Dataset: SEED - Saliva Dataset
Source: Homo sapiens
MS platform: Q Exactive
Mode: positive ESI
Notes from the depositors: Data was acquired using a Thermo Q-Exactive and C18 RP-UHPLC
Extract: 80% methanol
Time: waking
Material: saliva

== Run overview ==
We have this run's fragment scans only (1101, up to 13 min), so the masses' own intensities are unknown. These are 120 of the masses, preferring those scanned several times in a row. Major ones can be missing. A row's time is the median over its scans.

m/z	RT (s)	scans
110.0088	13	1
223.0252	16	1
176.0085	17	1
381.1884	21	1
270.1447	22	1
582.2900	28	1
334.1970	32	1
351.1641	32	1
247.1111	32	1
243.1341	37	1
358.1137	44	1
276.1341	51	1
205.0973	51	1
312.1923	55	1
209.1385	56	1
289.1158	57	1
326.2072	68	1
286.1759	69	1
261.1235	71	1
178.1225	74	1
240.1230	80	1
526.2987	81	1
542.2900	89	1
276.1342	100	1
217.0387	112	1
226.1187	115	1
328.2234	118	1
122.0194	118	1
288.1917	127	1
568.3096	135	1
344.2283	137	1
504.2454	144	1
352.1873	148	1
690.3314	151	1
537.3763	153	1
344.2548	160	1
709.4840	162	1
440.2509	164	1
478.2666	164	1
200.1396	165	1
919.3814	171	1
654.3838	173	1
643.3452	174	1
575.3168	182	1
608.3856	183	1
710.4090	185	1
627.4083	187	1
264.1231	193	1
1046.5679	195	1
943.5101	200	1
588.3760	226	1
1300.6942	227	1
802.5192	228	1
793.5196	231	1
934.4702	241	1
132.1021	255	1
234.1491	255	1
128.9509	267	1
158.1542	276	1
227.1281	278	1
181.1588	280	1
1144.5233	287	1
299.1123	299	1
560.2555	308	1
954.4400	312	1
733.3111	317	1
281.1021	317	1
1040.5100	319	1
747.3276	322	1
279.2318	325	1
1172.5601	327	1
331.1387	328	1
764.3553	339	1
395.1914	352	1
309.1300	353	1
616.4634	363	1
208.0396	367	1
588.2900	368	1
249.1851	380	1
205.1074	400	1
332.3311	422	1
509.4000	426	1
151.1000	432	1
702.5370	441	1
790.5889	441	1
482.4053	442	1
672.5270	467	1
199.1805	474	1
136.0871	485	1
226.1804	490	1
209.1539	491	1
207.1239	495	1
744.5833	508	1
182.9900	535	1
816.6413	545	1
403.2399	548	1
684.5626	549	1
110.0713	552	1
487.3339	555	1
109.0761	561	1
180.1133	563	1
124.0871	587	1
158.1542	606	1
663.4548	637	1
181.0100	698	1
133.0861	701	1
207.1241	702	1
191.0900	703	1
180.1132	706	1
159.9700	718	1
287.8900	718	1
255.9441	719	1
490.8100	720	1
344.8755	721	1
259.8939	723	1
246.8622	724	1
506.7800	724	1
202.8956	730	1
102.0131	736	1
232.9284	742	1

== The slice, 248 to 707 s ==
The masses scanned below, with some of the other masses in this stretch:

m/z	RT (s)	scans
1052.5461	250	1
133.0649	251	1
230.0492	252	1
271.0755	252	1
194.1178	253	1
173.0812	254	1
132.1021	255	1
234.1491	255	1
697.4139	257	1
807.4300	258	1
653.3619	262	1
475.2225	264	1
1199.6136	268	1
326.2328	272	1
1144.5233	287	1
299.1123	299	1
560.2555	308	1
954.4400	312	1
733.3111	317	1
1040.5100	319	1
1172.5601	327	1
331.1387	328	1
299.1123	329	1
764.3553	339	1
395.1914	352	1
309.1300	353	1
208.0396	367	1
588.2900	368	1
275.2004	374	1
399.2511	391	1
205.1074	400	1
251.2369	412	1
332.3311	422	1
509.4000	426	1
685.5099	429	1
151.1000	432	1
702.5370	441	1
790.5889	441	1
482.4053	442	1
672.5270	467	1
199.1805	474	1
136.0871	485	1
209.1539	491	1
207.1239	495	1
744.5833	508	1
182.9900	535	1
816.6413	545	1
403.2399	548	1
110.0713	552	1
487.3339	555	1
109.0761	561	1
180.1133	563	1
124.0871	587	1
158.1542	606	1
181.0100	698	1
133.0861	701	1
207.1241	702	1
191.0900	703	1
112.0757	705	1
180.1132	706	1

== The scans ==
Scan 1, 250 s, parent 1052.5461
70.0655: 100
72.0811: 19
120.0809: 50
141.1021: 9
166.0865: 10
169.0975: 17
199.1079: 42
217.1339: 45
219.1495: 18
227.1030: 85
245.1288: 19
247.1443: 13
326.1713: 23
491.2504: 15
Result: Tentatively CC(NC(=O)C(NC(=O)C(N)Cc1ccccc1)C(C)C)C(=O)N1CCCC1C(=O)NC(Cc1ccccc1)C(=O)N1CCCC1C(=O)NC(CCC(=O)O)C(=O)NC(C(=O)NC(Cc1ccccc1)C(=O)O)C(C)C or a related isomer (C55H73N9O12, [M+H]+).
Peak assignments:
  70.0655 C4H8N+
  72.0811 C4H10N+
  120.0809 C8H10N+
  141.1021 C7H13N2O+
  166.0865 C9H12NO2+
  169.0975 C8H13N2O2+
  199.1079 C9H15N2O3+
  217.1339 C13H17N2O+
  219.1495 C13H19N2O+
  227.1030 C10H15N2O4+
  245.1288 C14H17N2O2+
  247.1443 C14H19N2O2+
  326.1713 C15H24N3O5+

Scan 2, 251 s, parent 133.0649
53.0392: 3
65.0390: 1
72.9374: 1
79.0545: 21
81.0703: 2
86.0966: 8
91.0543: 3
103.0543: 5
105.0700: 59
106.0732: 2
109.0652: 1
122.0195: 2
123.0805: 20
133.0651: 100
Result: Mass differences fit CO to 105.0700. Small ions: 105.0700 C8H9+, 103.0543 C8H7+, 86.0966 C5H12N+, 79.0545 C6H7+, 53.0392 C4H5+.

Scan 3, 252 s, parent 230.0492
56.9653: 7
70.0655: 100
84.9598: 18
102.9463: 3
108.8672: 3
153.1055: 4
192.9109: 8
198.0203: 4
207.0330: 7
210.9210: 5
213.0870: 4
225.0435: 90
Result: Likely siloxane background ion.

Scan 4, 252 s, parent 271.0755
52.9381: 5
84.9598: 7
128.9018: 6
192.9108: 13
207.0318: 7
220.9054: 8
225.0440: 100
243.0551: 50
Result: Likely siloxane background ion.

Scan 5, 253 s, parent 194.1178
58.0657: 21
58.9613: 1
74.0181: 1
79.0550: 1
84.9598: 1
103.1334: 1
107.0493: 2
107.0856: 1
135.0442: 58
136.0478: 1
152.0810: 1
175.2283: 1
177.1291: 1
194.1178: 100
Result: [M]+ of C11H16NO2; best candidate, uncertain: (4-carboxyphenyl)methyl-trimethylazanium, C[N+](C)(C)Cc1ccc(C(=O)O)cc1.
Possible structures for C11H16NO2 [M]+ (probability):
  (4-carboxyphenyl)methyl-trimethylazanium, C[N+](C)(C)Cc1ccc(C(=O)O)cc1: 58%
  (3-carboxyphenyl)methyl-trimethylazanium, C[N+](C)(C)Cc1cccc(C(=O)O)c1: 6%
  none of these: 36%
Peak assignments:
  58.0657 C3H8N+
  135.0442 C8H7O2+ loss of C3H9N
  194.1178 C11H16NO2+ (precursor)

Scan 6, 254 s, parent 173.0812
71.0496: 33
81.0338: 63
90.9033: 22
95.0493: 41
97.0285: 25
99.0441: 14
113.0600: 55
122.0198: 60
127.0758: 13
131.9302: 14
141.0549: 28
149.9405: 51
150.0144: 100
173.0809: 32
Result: Tentative composition C8H13O4+.
Peak assignments:
  71.0496 C4H7O+
  81.0338 C5H5O+ loss of C3H8O3
  95.0493 C6H7O+ loss of C2H6O3
  97.0285 C5H5O2+ loss of C3H8O2
  99.0441 C5H7O2+ loss of C3H6O2
  113.0600 C6H9O2+ loss of C2H4O2
  127.0758 C7H11O2+ loss of CH2O2
  141.0549 C7H9O3+ loss of CH4O
  173.0809 C8H13O4+ (precursor)

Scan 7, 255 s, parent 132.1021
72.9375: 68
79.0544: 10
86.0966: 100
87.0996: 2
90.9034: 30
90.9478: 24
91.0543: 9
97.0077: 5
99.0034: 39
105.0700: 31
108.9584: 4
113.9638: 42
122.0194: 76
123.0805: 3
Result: Ion C6H14NO2+, likely [M+H]+ of C6H13NO2; structure open. Some main peaks are unassigned, so the spectrum may be mixed.

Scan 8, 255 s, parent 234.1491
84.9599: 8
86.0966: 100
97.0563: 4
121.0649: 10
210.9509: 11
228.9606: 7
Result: Ion formula C14H20NO2+; adduct and structure open.
Peak assignments:
  86.0966 C5H12N+
  121.0649 C8H9O+

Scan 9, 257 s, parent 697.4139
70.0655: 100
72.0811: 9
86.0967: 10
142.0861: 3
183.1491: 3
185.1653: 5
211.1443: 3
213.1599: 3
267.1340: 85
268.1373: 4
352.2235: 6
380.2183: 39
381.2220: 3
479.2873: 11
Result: Small ions: 86.0967 C5H12N+, 72.0811 C4H10N+, 70.0655 C4H8N+.

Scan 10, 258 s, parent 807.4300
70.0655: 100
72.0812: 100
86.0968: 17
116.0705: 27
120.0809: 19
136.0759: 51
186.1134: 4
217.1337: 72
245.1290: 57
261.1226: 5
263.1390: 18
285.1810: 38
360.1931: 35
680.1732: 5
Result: Tentative composition C42H59N6O10+.
Peak assignments:
  70.0655 C4H8N+
  72.0812 C4H10N+
  86.0968 C5H12N+
  116.0705 C5H10NO2+
  120.0809 C8H10N+
  136.0759 C8H10NO+
  186.1134 C9H16NO3+
  217.1337 C13H17N2O+
  245.1290 C14H17N2O2+
  263.1390 C14H19N2O3+
  285.1810 C14H25N2O4+
  360.1931 C19H26N3O4+

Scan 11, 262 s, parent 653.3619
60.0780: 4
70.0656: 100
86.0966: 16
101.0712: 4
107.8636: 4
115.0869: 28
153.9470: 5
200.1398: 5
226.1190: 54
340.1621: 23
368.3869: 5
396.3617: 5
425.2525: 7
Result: Small ions: 115.0869 C5H11N2O+, 86.0966 C5H12N+, 70.0656 C4H8N+.

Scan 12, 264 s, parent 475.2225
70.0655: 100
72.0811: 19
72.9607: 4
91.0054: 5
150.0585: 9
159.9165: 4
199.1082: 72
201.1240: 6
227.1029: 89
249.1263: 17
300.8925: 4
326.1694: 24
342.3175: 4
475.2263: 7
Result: Ion C20H35N4O7S+, likely [M+H]+ of C20H34N4O7S; structure open.
Possible structures for C20H34N4O7S [M+H]+ (probability):
  CSCCC(NC(=O)C(NC(=O)C(CCC(=O)O)NC(=O)C1CCCN1)C(C)C)C(=O)O (in silico): 21%
  none of these: 79%
Peak assignments:
  70.0655 C4H8N+
  72.0811 C4H10N+
  150.0585 C5H12NO2S+
  199.1082 C9H15N2O3+
  201.1240 C9H17N2O3+
  227.1029 C10H15N2O4+
  326.1694 C19H24N3S+
  475.2263 C20H35N4O7S+ (precursor)

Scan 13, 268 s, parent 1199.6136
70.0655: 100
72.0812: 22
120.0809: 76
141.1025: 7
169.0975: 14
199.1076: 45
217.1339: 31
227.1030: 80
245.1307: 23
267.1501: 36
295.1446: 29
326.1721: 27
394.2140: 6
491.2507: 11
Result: Small ions: 169.0975 C8H13N2O2+, 141.1025 C7H13N2O+, 120.0809 C8H10N+, 72.0812 C4H10N+, 70.0655 C4H8N+.

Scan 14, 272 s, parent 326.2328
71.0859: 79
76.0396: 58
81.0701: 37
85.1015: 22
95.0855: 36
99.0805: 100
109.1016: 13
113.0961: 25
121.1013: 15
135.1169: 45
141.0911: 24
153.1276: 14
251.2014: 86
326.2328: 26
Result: A weak lead: FA 16:2;O amide of glycine, C18H31NO4, [M+H]+.
Peak assignments:
  71.0859 C5H11+
  76.0396 C2H6NO2+
  81.0701 C6H9+
  85.1015 C6H13+
  95.0855 C7H11+
  99.0805 C6H11O+
  109.1016 C8H13+
  113.0961 C7H13O+
  121.1013 C9H13+
  135.1169 C10H15+
  141.0911 C8H13O2+
  153.1276 C10H17O+
  251.2014 C16H27O2+ loss of C2H5NO2
  326.2328 C18H32NO4+ (precursor)

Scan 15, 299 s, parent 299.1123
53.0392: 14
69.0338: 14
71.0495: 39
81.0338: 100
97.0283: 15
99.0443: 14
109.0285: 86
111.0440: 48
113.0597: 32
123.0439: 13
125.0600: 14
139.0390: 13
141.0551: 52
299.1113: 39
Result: Tentative composition C14H19O7+.
Peak assignments:
  53.0392 C4H5+
  69.0338 C4H5O+
  71.0495 C4H7O+
  81.0338 C5H5O+
  97.0283 C5H5O2+
  99.0443 C5H7O2+
  109.0285 C6H5O2+
  111.0440 C6H7O2+
  113.0597 C6H9O2+
  123.0439 C7H7O2+
  125.0600 C7H9O2+
  139.0390 C7H7O3+
  141.0551 C7H9O3+
  299.1113 C14H19O7+ (precursor)

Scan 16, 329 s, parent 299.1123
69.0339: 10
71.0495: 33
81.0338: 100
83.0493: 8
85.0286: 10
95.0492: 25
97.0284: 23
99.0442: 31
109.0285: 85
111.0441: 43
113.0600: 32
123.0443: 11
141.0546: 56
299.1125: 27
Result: Tentative composition C14H19O7+.
Peak assignments:
  69.0339 C4H5O+
  71.0495 C4H7O+
  81.0338 C5H5O+
  83.0493 C5H7O+
  85.0286 C4H5O2+
  95.0492 C6H7O+
  97.0284 C5H5O2+
  99.0442 C5H7O2+
  109.0285 C6H5O2+
  111.0441 C6H7O2+
  113.0600 C6H9O2+
  123.0443 C7H7O2+
  141.0546 C7H9O3+
  299.1125 C14H19O7+ (precursor)

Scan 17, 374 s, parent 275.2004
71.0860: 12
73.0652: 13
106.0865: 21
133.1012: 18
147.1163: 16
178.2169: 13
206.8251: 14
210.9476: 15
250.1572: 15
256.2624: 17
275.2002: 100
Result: Ion formula C18H27O2+; adduct and structure open. This scan alone may not settle the call.

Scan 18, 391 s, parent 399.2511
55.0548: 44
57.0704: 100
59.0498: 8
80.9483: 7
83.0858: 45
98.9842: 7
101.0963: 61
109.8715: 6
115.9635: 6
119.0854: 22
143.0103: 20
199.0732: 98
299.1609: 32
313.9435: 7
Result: Ion formula C18H40O7P+; adduct and structure open. Likely class: Organic phosphoric acids and derivatives.
Peak assignments:
  55.0548 C4H7+
  57.0704 C4H9+
  59.0498 C3H7O+
  83.0858 C6H11+
  98.9842 H4O4P+
  101.0963 C6H13O+
  119.0854 C9H11+
  143.0103 C2H8O5P+
  199.0732 C6H16O5P+

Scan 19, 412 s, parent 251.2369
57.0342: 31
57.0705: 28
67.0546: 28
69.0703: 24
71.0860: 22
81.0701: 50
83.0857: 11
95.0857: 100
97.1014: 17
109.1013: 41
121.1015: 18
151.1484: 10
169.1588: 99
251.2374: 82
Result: Ion formula C17H31O+; adduct and structure open. Likely class: Organooxygen compounds.
Peak assignments:
  57.0342 C3H5O+
  57.0705 C4H9+
  67.0546 C5H7+
  69.0703 C5H9+
  71.0860 C5H11+
  81.0701 C6H9+
  83.0857 C6H11+
  95.0857 C7H11+
  97.1014 C7H13+
  109.1013 C8H13+
  121.1015 C9H13+
  151.1484 C11H19+
  169.1588 C11H21O+ loss of C6H10
  251.2374 C17H31O+ (precursor)

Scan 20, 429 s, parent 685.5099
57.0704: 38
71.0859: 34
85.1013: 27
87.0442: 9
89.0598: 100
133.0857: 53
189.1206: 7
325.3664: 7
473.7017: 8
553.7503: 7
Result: Ion C35H73O12+, likely [M+H]+ of C35H72O12; structure open. Likely class: Organooxygen compounds.
Peak assignments:
  57.0704 C4H9+
  71.0859 C5H11+
  85.1013 C6H13+
  87.0442 C4H7O2+
  89.0598 C4H9O2+
  133.0857 C6H13O3+

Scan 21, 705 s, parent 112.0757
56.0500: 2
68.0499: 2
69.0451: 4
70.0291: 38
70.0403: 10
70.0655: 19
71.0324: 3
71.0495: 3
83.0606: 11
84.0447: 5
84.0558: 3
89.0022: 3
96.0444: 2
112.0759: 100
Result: Ion C6H10NO+, likely [M+H]+ of C6H9NO; structure open.
Possible structures for C6H9NO [M+H]+ (probability):
  N-Vinyl-2-pyrrolidone, C=CN1CCCC1=O: 8%
  2-methyl-3,5-dihydro-2H-pyridin-4-one, CC1CC(=O)CC=N1: 5%
  Cc1nc(C)c(C)o1: 4%
  4-[(E)-prop-1-enyl]azetidin-2-one, CC=CC1CC(=O)N1: 3%
  none of these: 80%
Peak assignments:
  56.0500 C3H6N+ loss of C3H4O
  68.0499 C4H6N+ loss of C2H4O
  70.0291 C3H4NO+ loss of C3H6
  70.0655 C4H8N+ loss of C2H2O
  71.0495 C4H7O+ loss of C2H3N
  84.0447 C4H6NO+ loss of C2H4
  96.0444 C5H6NO+ loss of CH4
  112.0759 C6H10NO+ (precursor)

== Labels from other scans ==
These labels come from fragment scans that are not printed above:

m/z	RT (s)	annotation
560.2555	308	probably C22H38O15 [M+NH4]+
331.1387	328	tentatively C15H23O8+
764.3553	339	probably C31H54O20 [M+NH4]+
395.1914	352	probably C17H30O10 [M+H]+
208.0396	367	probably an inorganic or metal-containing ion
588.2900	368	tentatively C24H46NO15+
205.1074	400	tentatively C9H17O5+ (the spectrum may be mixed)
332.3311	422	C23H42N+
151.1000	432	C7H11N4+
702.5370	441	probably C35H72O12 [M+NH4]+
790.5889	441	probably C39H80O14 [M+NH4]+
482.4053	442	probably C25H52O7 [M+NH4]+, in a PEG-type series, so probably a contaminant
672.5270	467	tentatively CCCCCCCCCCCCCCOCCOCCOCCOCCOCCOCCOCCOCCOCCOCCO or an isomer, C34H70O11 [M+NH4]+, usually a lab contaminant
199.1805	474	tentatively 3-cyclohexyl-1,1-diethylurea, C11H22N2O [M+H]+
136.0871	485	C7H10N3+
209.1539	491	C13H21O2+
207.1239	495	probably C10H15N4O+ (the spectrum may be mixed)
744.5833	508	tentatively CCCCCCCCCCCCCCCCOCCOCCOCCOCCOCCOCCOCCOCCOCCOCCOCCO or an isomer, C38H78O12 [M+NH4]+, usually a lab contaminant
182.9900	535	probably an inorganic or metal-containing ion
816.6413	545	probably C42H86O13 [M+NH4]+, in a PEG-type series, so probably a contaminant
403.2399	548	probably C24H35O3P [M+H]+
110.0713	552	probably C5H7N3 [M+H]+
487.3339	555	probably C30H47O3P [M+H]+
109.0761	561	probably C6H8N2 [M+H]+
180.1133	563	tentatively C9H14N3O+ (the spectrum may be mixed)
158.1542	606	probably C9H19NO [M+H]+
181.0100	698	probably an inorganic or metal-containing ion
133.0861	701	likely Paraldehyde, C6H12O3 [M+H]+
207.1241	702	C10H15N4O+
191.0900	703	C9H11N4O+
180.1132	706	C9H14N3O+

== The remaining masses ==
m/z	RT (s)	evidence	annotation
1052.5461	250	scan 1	tentatively CC(NC(=O)C(NC(=O)C(N)Cc1ccccc1)C(C)C)C(=O)N1CCCC1C(=O)NC(Cc1ccccc1)C(=O)N1CCCC1C(=O)NC(CCC(=O)O)C(=O)NC(C(=O)NC(Cc1ccccc1)C(=O)O)C(C)C or an isomer, C55H73N9O12 [M+H]+
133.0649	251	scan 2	not assigned
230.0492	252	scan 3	probably a siloxane background ion
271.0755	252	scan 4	probably a siloxane background ion
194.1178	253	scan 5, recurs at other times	tentatively (4-carboxyphenyl)methyl-trimethylazanium, C11H16NO2 [M]+, usually a lab contaminant (perhaps background, or a peak's tail)
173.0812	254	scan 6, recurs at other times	tentatively C8H13O4+ (perhaps background, or a peak's tail)
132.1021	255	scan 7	probably C6H13NO2 [M+H]+ (the spectrum may be mixed)
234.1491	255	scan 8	C14H20NO2+
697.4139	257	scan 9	not assigned
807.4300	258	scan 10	tentatively C42H59N6O10+
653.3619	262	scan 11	not assigned
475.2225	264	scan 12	probably C20H34N4O7S [M+H]+
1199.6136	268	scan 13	not assigned
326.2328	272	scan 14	tentatively FA 16:2;O amide of glycine, C18H31NO4 [M+H]+
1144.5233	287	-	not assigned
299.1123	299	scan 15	tentatively C14H19O7+
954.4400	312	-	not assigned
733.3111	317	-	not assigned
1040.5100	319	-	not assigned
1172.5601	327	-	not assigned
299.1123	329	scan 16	tentatively C14H19O7+
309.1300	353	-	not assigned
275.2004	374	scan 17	probably C18H27O2+
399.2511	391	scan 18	C18H40O7P+
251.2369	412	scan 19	C17H31O+
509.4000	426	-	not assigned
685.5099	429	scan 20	probably C35H72O12 [M+H]+
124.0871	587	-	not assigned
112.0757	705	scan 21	probably C6H9NO [M+H]+